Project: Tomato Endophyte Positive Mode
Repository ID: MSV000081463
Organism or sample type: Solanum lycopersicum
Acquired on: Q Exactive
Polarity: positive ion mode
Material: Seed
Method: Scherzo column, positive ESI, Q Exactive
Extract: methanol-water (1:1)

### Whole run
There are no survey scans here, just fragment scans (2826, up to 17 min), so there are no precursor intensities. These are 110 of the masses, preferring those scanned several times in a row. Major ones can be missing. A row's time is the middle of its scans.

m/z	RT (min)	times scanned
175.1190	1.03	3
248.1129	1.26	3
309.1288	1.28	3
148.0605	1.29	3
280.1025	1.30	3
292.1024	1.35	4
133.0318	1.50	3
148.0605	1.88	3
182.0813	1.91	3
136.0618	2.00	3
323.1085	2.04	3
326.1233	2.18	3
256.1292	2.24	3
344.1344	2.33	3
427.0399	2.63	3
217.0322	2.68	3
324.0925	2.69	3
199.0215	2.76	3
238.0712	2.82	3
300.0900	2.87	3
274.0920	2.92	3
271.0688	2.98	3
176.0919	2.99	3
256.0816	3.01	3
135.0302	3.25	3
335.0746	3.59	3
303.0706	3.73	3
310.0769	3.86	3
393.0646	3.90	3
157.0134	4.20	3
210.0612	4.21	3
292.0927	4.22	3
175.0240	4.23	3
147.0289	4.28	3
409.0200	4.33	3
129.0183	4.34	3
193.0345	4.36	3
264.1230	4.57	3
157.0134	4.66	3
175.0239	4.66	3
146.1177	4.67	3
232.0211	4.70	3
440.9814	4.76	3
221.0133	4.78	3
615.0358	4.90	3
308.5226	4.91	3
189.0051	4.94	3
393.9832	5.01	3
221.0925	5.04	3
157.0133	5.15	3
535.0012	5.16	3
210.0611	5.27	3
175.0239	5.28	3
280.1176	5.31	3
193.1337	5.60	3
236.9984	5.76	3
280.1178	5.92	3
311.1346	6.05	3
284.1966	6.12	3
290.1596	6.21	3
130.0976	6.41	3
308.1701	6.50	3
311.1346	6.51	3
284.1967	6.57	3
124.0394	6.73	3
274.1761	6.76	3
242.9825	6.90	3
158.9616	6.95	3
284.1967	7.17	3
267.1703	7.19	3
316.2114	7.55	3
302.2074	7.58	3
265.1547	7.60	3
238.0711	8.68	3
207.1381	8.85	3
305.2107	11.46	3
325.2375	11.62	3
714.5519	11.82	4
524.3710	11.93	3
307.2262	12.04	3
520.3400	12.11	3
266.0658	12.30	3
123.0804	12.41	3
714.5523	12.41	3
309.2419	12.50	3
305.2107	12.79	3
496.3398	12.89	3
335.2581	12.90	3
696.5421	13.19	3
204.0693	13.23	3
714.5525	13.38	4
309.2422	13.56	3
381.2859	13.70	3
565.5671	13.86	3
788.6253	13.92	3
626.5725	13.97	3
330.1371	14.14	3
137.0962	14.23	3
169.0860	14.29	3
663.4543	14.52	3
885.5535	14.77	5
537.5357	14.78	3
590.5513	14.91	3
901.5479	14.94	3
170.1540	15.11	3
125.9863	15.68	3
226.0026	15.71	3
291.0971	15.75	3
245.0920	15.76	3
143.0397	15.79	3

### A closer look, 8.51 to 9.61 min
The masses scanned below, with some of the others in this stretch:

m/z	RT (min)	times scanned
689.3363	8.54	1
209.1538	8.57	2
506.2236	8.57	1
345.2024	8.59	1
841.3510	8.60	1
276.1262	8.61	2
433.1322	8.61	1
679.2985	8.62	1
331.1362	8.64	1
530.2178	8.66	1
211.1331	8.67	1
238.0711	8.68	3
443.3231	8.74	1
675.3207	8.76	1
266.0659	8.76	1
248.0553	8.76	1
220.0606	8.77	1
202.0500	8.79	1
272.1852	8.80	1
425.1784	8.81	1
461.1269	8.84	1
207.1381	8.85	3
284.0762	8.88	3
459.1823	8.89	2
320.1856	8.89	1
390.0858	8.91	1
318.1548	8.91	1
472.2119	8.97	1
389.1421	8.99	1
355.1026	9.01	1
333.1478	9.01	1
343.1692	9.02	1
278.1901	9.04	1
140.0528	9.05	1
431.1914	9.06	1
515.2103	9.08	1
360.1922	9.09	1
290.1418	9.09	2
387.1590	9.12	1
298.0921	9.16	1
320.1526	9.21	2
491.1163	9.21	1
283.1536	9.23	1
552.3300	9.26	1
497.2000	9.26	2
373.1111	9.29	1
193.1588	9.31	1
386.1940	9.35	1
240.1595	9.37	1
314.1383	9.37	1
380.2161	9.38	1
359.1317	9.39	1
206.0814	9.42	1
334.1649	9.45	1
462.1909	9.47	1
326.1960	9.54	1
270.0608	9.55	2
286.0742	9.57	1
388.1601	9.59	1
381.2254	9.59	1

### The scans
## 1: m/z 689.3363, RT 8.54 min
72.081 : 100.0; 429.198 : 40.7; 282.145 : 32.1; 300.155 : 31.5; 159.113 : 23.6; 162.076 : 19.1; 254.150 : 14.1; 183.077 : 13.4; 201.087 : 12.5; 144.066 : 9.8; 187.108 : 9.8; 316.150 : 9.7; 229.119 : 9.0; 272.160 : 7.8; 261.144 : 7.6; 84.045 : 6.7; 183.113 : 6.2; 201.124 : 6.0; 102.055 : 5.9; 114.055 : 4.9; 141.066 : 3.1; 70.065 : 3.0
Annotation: Likely formula C29H48N6O13 ([M+H]+, ion C29H49N6O13+). Confidence 0.92. Likely class: Carboxylic acids and derivatives.
Assigned peaks:
- 72.081 C4H10N+
- 84.045 C4H6NO+
- 102.055 C4H8NO2+
- 114.055 C5H8NO2+
- 144.066 C6H10NO3+
- 159.113 C7H15N2O2+
- 162.076 C6H12NO4+
- 183.077 C8H11N2O3+
- 183.113 C9H15N2O2+
- 187.108 C8H15N2O3+
- 201.087 C8H13N2O4+
- 201.124 C9H17N2O3+
- 229.119 C10H17N2O4+
- 254.150 C12H20N3O3+
- 261.144 C11H21N2O5+
- 272.160 C12H22N3O4+
- 282.145 C13H20N3O4+
- 300.155 C13H22N3O5+
- 316.150 C13H22N3O6+

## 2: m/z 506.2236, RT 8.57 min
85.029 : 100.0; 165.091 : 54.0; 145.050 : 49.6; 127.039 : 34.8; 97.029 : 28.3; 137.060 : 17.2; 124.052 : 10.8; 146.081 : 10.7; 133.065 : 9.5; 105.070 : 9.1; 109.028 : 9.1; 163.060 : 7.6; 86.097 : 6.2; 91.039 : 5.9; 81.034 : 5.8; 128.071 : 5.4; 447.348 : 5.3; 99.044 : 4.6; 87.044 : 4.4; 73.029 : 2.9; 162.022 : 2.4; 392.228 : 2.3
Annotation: The ion is C22H36NO12+. Confidence 1.00.
Assigned peaks:
- 81.034 C5H5O+
- 85.029 C4H5O2+
- 87.044 C4H7O2+
- 91.039 C3H7O3+
- 97.029 C5H5O2+
- 99.044 C5H7O2+
- 105.070 C8H9+
- 109.028 C6H5O2+
- 124.052 C7H8O2+•
- 127.039 C6H7O3+
- 133.065 C9H9O+
- 137.060 C8H9O2+
- 145.050 C6H9O4+
- 163.060 C6H11O5+
- 165.091 C10H13O2+

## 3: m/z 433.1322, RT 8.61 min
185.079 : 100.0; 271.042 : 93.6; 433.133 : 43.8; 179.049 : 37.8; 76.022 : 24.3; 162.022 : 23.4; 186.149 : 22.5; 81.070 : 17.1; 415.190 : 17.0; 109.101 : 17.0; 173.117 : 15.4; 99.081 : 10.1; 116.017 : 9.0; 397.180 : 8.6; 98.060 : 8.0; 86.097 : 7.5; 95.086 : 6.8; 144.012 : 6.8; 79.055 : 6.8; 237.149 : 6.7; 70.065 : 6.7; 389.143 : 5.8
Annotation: Small ions: 173.117 C9H17O3+, 109.101 C8H13+, 99.081 C6H11O+, 98.060 C5H8NO+, 95.086 C7H11+, 86.097 C5H12N+, 81.070 C6H9+, 79.055 C6H7+, 70.065 C4H8N+. No confident formula. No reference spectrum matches.

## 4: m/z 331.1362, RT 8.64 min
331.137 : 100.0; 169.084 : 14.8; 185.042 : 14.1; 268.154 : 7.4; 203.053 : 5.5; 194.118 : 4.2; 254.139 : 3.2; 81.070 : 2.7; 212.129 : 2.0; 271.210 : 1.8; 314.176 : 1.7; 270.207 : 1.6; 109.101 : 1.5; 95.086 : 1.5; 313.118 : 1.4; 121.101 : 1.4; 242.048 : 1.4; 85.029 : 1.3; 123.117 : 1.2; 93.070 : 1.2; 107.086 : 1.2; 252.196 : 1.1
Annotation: Likely formula C13H24O8 ([M+Na]+, ion C13H24NaO8+). Confidence 0.98.
Assigned peaks:
- 81.070 C6H9+
- 85.029 C4H5O2+
- 93.070 C7H9+
- 95.086 C7H11+
- 107.086 C8H11+
- 109.101 C8H13+
- 121.101 C9H13+
- 123.117 C9H15+
- 169.084 C7H14NaO3+
- 185.042 C6H10NaO5+
- 203.053 C6H12NaO6+
- 331.137 precursor

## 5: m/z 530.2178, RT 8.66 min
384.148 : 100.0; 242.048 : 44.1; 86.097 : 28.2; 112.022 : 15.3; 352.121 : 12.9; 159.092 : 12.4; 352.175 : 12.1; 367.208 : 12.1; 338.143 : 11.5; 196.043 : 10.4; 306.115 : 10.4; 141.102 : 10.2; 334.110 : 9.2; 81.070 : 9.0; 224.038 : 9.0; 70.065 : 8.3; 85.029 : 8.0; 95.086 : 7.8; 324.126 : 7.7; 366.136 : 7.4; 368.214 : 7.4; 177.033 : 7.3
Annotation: Small ions: 159.092 C10H11N2+, 141.102 C7H13N2O+, 95.086 C7H11+, 86.097 C5H12N+, 85.029 C4H5O2+, 81.070 C6H9+, 70.065 C4H8N+. No confident formula. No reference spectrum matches.

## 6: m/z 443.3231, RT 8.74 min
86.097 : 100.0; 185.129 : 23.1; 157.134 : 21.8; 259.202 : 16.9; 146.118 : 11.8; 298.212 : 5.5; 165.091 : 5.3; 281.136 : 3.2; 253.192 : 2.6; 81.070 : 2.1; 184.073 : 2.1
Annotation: Likely formula C22H42N4O5 ([M+H]+, ion C22H43N4O5+). Confidence 0.97.
Assigned peaks:
- 86.097 C5H12N+
- 146.118 C7H16NO2+
- 157.134 C8H17N2O+
- 165.091 C10H13O2+
- 185.129 C9H17N2O2+
- 259.202 C13H27N2O3+

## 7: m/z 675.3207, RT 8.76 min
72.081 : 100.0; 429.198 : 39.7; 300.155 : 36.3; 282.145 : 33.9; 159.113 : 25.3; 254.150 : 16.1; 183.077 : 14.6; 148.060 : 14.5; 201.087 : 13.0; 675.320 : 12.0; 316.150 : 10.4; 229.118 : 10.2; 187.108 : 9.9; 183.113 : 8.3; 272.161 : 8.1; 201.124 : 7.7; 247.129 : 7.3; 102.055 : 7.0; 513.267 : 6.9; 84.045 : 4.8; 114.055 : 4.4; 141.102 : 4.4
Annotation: Likely formula C28H46N6O13 ([M+H]+, ion C28H47N6O13+). Confidence 0.92.
Assigned peaks:
- 72.081 C4H10N+
- 84.045 C4H6NO+
- 102.055 C4H8NO2+
- 114.055 C5H8NO2+
- 141.102 C7H13N2O+
- 148.060 C5H10NO4+
- 159.113 C7H15N2O2+
- 183.077 C8H11N2O3+
- 183.113 C9H15N2O2+
- 187.108 C8H15N2O3+
- 201.087 C8H13N2O4+
- 201.124 C9H17N2O3+
- 229.118 C10H17N2O4+
- 247.129 C10H19N2O5+
- 254.150 C12H20N3O3+
- 272.161 C12H22N3O4+
- 282.145 C13H20N3O4+
- 300.155 C13H22N3O5+
- 316.150 C13H22N3O6+
- 513.267 C22H37N6O8+
- 675.320 precursor
Structure candidates for C28H46N6O13 [M+H]+, most likely first:
- CC(=O)NC(C)C(=O)NC(CO)C(=O)NC(C(=O)NC(CCC(=O)O)C(=O)NC(C(=O)NC(CCC(=O)O)C(=O)O)C(C)C)C(C)C (in silico) 0.15
- not listed 0.85

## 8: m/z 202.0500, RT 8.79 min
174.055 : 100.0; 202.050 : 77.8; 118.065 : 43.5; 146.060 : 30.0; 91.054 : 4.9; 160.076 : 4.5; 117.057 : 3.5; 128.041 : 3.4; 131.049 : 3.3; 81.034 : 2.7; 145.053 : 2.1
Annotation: The ion is C11H8NO3+. Confidence 1.00.
Assigned peaks:
- 118.065 C8H8N+
- 146.060 C9H8NO+
- 174.055 C10H8NO2+
- 202.050 precursor

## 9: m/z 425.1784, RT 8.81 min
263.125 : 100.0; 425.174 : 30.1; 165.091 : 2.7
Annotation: Likely formula C19H30O9 ([M+Na]+, ion C19H30NaO9+). Confidence 0.78.
Assigned peaks:
- 263.125 C13H20NaO4+
- 425.174 precursor

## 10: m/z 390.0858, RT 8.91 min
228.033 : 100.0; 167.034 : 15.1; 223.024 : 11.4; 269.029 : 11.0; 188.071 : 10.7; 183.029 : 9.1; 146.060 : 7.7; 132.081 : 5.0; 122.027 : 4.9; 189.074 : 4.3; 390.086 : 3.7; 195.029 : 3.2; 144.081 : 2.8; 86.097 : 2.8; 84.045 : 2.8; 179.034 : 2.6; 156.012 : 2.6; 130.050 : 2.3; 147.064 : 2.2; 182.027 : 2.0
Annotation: Best ion formula, uncertain: C15H20NO9S+. Confidence 0.55.
Assigned peaks:
- 122.027 C3H8NO2S+
- 132.081 C9H10N+
- 146.060 C9H8NO+
- 167.034 C8H7O4+
- 183.029 C8H7O5+
- 188.071 C11H10NO2+
- 223.024 C10H7O6+
- 228.033 C9H10NO4S+
- 269.029 C11H9O8+
- 390.086 precursor

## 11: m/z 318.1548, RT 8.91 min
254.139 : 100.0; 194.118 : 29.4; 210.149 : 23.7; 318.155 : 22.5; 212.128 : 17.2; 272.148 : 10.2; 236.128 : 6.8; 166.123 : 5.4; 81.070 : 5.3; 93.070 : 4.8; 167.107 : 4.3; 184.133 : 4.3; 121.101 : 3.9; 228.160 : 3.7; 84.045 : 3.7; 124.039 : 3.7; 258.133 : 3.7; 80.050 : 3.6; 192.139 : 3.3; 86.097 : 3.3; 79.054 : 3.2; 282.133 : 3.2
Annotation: Likely formula C14H23NO7 ([M+H]+, ion C14H24NO7+). Confidence 0.96.
Assigned peaks:
- 81.070 C6H9+
- 93.070 C7H9+
- 166.123 C10H16NO+
- 167.107 C10H15O2+
- 184.133 C10H18NO2+
- 194.118 C11H16NO2+
- 210.149 C12H20NO2+
- 212.128 C11H18NO3+
- 236.128 C13H18NO3+
- 254.139 C13H20NO4+
- 318.155 precursor

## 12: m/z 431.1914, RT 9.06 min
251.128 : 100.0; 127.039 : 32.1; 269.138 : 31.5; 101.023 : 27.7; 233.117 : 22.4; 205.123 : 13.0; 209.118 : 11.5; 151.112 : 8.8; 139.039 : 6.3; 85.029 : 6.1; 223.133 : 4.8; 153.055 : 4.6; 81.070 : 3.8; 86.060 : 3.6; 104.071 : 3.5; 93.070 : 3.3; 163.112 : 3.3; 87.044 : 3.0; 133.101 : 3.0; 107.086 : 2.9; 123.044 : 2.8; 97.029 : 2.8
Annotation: Likely formula C20H30O10 ([M+H]+, ion C20H31O10+). Confidence 0.78.
Assigned peaks:
- 85.029 C4H5O2+
- 101.023 C4H5O3+
- 127.039 C6H7O3+
- 139.039 C7H7O3+
- 151.112 C10H15O+
- 153.055 C8H9O3+
- 205.123 C13H17O2+
- 209.118 C12H17O3+
- 223.133 C13H19O3+
- 233.117 C14H17O3+
- 251.128 C14H19O4+
- 269.138 C14H21O5+

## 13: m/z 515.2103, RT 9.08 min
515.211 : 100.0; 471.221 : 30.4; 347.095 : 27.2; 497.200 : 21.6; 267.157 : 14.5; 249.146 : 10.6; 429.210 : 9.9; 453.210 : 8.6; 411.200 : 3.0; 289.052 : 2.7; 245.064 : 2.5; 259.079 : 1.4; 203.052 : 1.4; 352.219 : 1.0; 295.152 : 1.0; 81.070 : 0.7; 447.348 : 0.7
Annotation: Likely formula C22H36O12 ([M+Na]+, ion C22H36NaO12+). Confidence 0.93.
Assigned peaks:
- 203.052 C6H12NaO6+
- 245.064 C8H14NaO7+
- 249.146 C13H22NaO3+
- 259.079 C9H16NaO7+
- 267.157 C13H24NaO4+
- 289.052 C9H14NaO9+
- 347.095 C12H20NaO10+
- 411.200 C19H32NaO8+
- 429.210 C19H34NaO9+
- 453.210 C21H34NaO9+
- 471.221 C21H36NaO10+
- 497.200 C22H34NaO11+
- 515.211 precursor

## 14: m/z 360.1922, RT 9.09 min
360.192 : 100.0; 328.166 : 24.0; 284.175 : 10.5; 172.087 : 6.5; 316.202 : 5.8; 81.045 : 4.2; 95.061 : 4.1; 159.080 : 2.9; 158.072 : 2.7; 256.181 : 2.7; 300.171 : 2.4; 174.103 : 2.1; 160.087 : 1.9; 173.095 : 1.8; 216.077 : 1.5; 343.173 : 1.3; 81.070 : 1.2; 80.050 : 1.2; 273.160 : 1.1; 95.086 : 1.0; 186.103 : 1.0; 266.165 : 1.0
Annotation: Likely formula C19H25N3O4 ([M+H]+, ion C19H26N3O4+). Confidence 0.72.
Assigned peaks:
- 80.050 C5H6N+
- 81.045 C4H5N2+
- 81.070 C6H9+
- 95.061 C5H7N2+
- 95.086 C7H11+
- 158.072 C9H8N3+
- 160.087 C9H10N3+
- 172.087 C10H10N3+
- 174.103 C10H12N3+
- 186.103 C11H12N3+
- 216.077 C11H10N3O2+
- 256.181 C16H22N3+
- 273.160 C16H21N2O2+
- 284.175 C17H22N3O+
- 300.171 C17H22N3O2+
- 316.202 C18H26N3O2+
- 328.166 C18H22N3O3+
- 360.192 precursor

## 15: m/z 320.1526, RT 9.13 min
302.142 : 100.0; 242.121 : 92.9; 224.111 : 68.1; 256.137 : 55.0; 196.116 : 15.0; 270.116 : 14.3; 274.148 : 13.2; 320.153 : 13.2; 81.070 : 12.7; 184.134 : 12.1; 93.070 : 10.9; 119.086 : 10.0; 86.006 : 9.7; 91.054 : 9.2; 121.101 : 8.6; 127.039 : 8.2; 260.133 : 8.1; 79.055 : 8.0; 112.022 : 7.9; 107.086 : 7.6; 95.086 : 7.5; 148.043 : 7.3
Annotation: Likely formula C14H25NO5S ([M+H]+, ion C14H26NO5S+). Confidence 0.99.
Assigned peaks:
- 79.055 C6H7+
- 81.070 C6H9+
- 86.006 C3H4NS+
- 91.054 C7H7+
- 93.070 C7H9+
- 95.086 C7H11+
- 107.086 C8H11+
- 112.022 C5H6NS+
- 119.086 C9H11+
- 121.101 C9H13+
- 127.039 C6H7O3+
- 148.043 C5H10NO2S+
- 184.134 C10H18NO2+
- 196.116 C11H18NS+
- 224.111 C12H18NOS+
- 242.121 C12H20NO2S+
- 256.137 C13H22NO2S+
- 260.133 C12H22NO3S+
- 270.116 C13H20NO3S+
- 274.148 C13H24NO3S+
- 302.142 C14H24NO4S+
- 320.153 precursor

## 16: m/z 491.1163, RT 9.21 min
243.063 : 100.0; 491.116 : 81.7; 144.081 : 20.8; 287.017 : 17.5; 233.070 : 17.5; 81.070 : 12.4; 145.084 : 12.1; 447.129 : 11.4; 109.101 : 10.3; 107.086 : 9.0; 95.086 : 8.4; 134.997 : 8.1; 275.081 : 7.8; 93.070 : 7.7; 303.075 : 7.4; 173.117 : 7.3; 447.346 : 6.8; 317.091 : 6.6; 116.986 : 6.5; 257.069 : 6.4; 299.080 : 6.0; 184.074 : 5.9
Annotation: Likely formula C18H28O13 ([M+K]+, ion C18H28KO13+). This ion alone may not settle the call. Confidence 0.87.
Assigned peaks:
- 81.070 C6H9+
- 93.070 C7H9+
- 95.086 C7H11+
- 107.086 C8H11+
- 109.101 C8H13+
- 173.117 C9H17O3+
- 243.063 C9H16KO5+
- 287.017 C9H12KO8+
- 491.116 precursor

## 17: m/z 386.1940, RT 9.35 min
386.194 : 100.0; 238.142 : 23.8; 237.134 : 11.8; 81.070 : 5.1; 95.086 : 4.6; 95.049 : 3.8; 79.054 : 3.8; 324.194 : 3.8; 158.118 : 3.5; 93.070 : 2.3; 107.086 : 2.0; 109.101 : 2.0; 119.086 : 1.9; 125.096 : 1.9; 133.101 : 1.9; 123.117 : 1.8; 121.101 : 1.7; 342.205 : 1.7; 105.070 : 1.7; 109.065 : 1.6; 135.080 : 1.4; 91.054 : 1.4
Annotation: Best ion formula, uncertain: C20H29NNaO5+. Confidence 0.71.
Assigned peaks:
- 79.054 C6H7+
- 81.070 C6H9+
- 91.054 C7H7+
- 93.070 C7H9+
- 95.049 C6H7O+
- 95.086 C7H11+
- 105.070 C8H9+
- 107.086 C8H11+
- 109.065 C7H9O+
- 109.101 C8H13+
- 119.086 C9H11+
- 121.101 C9H13+
- 123.117 C9H15+
- 125.096 C8H13O+
- 133.101 C10H13+
- 135.080 C9H11O+
- 158.118 C8H16NO2+
- 238.142 C11H21NNaO3+
- 324.194 C19H27NNaO2+
- 342.205 C19H29NNaO3+
- 386.194 precursor

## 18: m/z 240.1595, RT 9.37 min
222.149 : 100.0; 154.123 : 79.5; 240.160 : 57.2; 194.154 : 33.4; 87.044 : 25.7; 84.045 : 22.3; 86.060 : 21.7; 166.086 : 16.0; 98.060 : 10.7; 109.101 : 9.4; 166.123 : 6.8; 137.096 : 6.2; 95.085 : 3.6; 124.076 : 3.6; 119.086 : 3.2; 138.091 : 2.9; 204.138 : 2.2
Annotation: Level 3: related to the [M+H]+ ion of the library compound, O=C(O)CCCNCCCc1ccccc1, with +H2O (+18.0106 Da). Ion formula C13H22NO3+. The formula is firmer than the structure.
Assigned peaks:
- 86.060 C4H8NO+
- 87.044 C4H7O2+
- 98.060 C5H8NO+
- 119.086 C9H11+
- 137.096 C9H13O+
- 154.123 C9H16NO+
- 204.138 C13H18NO+
- 222.149 C13H20NO2+
- 240.160 precursor

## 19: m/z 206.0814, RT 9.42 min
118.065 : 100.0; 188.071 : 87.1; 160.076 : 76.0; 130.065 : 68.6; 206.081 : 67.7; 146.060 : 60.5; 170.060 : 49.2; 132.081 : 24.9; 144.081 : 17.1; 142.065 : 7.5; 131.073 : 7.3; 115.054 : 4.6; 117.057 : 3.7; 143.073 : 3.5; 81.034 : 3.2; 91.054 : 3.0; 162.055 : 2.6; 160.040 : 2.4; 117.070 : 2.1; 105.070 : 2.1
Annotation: [M+H]+ of Indolelactic acid (C11H11NO3); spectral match. O=C(O)C(O)Cc1c[nH]c2ccccc12.
Assigned peaks:
- 115.054 C9H7+
- 118.065 C8H8N+ (*c1c[nH]c2ccccc12)
- 130.065 C9H8N+ indolylmethyl (quinolinium)
- 132.081 C9H10N+ (*Cc1c[nH]c2ccccc12)
- 142.065 C10H8N+
- 144.081 C10H10N+
- 146.060 C9H8NO+
- 160.076 C10H10NO+
- 170.060 C11H8NO+
- 188.071 C11H10NO2+
- 206.081 precursor

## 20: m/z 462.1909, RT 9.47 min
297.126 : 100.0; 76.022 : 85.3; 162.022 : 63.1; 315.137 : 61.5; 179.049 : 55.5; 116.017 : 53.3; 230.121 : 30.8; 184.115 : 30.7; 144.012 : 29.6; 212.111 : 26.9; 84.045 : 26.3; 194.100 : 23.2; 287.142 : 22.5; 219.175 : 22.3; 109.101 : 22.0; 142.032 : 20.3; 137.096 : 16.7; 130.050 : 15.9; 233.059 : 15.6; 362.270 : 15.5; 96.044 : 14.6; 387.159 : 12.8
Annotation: Likely formula C19H31N3O8S ([M+H]+, ion C19H32N3O8S+). Confidence 0.92.
Assigned peaks:
- 76.022 C2H6NS+
- 84.045 C4H6NO+
- 96.044 C5H6NO+
- 109.101 C8H13+
- 116.017 C4H6NOS+
- 130.050 C5H8NO3+
- 137.096 C9H13O+
- 142.032 C6H8NOS+
- 144.012 C5H6NO2S+
- 162.022 C5H8NO3S+
- 184.115 C10H18NS+
- 194.100 C11H16NS+
- 212.111 C11H18NOS+
- 219.175 C15H23O+
- 230.121 C11H20NO2S+
- 287.142 C13H23N2O3S+
- 297.126 C14H21N2O3S+
- 315.137 C14H23N2O4S+
- 387.159 C17H27N2O6S+
Structure candidates for C19H31N3O8S [M+H]+, most likely first:
- CCCCCC(O)C=C(C=O)NC(CCC(=O)NC(CS)C(=O)NCC(=O)O)C(=O)O 0.19
- not listed 0.81

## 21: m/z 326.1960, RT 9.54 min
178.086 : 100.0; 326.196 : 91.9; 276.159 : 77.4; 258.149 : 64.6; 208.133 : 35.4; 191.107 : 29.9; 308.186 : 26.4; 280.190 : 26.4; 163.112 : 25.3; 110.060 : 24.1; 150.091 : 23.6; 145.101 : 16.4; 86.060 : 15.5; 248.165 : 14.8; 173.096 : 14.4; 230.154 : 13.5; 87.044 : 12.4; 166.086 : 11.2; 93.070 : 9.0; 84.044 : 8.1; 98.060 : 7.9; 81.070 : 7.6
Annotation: The ion is C17H28NO5+. Confidence 0.97.
Assigned peaks:
- 81.070 C6H9+
- 84.044 C4H6NO+
- 86.060 C4H8NO+
- 87.044 C4H7O2+
- 93.070 C7H9+
- 98.060 C5H8NO+
- 110.060 C6H8NO+
- 145.101 C11H13+
- 150.091 C9H12NO+
- 163.112 C11H15O+
- 166.086 C9H12NO2+
- 173.096 C12H13O+
- 178.086 C10H12NO2+
- 191.107 C12H15O2+
- 208.133 C12H18NO2+
- 230.154 C15H20NO+
- 248.165 C15H22NO2+
- 258.149 C16H20NO2+
- 276.159 C16H22NO3+
- 280.190 C16H26NO3+
- 308.186 C17H26NO4+
- 326.196 precursor

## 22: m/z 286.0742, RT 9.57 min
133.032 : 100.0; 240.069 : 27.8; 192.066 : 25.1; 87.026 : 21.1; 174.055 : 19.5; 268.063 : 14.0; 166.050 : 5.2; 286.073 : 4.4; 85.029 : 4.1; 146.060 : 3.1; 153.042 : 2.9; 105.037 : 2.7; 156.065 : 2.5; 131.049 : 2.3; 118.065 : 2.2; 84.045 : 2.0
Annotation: Likely formula C12H15NO5S ([M+H]+, ion C12H16NO5S+). Confidence 0.99.
Assigned peaks:
- 85.029 C4H5O2+
- 87.026 C4H7S+
- 133.032 C5H9O2S+
- 166.050 C8H8NO3+
- 174.055 C10H8NO2+
- 192.066 C10H10NO3+
- 240.069 C11H14NO3S+
- 268.063 C12H14NO4S+
- 286.073 precursor
Structure candidates for C12H15NO5S [M+H]+, most likely first:
- CSCCC(Nc1cc(C(=O)O)ccc1O)C(=O)O (in silico) 0.17
- CSCCC(Nc1c(O)cccc1C(=O)O)C(=O)O (in silico) 0.03
- not listed 0.80

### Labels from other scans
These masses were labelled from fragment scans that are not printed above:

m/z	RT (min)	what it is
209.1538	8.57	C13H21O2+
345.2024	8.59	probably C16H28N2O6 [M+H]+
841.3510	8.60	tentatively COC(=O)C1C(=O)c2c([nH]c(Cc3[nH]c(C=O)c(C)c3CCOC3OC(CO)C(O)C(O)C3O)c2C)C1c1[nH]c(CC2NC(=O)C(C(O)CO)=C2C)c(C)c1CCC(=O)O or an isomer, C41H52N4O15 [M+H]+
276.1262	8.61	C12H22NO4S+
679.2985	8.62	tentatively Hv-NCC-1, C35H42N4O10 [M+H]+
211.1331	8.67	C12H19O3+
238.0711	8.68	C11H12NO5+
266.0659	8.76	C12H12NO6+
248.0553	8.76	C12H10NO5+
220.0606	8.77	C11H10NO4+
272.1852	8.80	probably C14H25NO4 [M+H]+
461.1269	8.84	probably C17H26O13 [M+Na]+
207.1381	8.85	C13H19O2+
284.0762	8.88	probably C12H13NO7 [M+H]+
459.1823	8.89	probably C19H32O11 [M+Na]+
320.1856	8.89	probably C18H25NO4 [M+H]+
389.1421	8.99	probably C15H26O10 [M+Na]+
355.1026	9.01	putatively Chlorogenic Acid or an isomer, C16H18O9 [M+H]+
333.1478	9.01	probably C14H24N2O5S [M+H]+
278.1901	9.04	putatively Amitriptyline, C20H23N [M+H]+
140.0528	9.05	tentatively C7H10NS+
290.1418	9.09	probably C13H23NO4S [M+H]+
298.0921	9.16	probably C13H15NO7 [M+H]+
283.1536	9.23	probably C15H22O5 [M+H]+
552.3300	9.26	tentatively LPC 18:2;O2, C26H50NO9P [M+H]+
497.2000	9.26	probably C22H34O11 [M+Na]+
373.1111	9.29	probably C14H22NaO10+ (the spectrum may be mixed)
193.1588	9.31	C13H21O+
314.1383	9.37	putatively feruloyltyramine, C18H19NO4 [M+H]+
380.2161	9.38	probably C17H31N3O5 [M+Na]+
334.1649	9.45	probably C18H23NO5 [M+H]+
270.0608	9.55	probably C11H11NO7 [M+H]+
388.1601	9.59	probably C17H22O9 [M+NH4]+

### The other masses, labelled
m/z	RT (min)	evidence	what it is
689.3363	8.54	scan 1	probably C29H48N6O13 [M+H]+
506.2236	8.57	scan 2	C22H36NO12+
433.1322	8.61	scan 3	unlabelled
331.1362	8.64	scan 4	probably C13H24O8 [M+Na]+
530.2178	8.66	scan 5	unlabelled
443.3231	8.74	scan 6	probably C22H42N4O5 [M+H]+
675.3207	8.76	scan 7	probably C28H46N6O13 [M+H]+
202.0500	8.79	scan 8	C11H8NO3+
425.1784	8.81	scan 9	probably C19H30O9 [M+Na]+
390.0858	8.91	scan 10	tentatively C15H20NO9S+
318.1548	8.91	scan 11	probably C14H23NO7 [M+H]+
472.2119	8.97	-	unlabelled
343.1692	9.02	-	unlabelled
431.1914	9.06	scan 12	probably C20H30O10 [M+H]+
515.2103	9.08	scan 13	probably C22H36O12 [M+Na]+
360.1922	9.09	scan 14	probably C19H25N3O4 [M+H]+
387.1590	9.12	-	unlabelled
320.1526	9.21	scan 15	probably C14H25NO5S [M+H]+
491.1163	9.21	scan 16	probably C18H28O13 [M+K]+
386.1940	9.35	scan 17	tentatively C20H29NNaO5+
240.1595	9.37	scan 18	C13H22NO3+
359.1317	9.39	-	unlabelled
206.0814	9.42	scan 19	putatively Indolelactic acid, C11H11NO3 [M+H]+
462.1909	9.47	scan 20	probably C19H31N3O8S [M+H]+
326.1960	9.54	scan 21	C17H28NO5+
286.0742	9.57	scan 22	probably C12H15NO5S [M+H]+
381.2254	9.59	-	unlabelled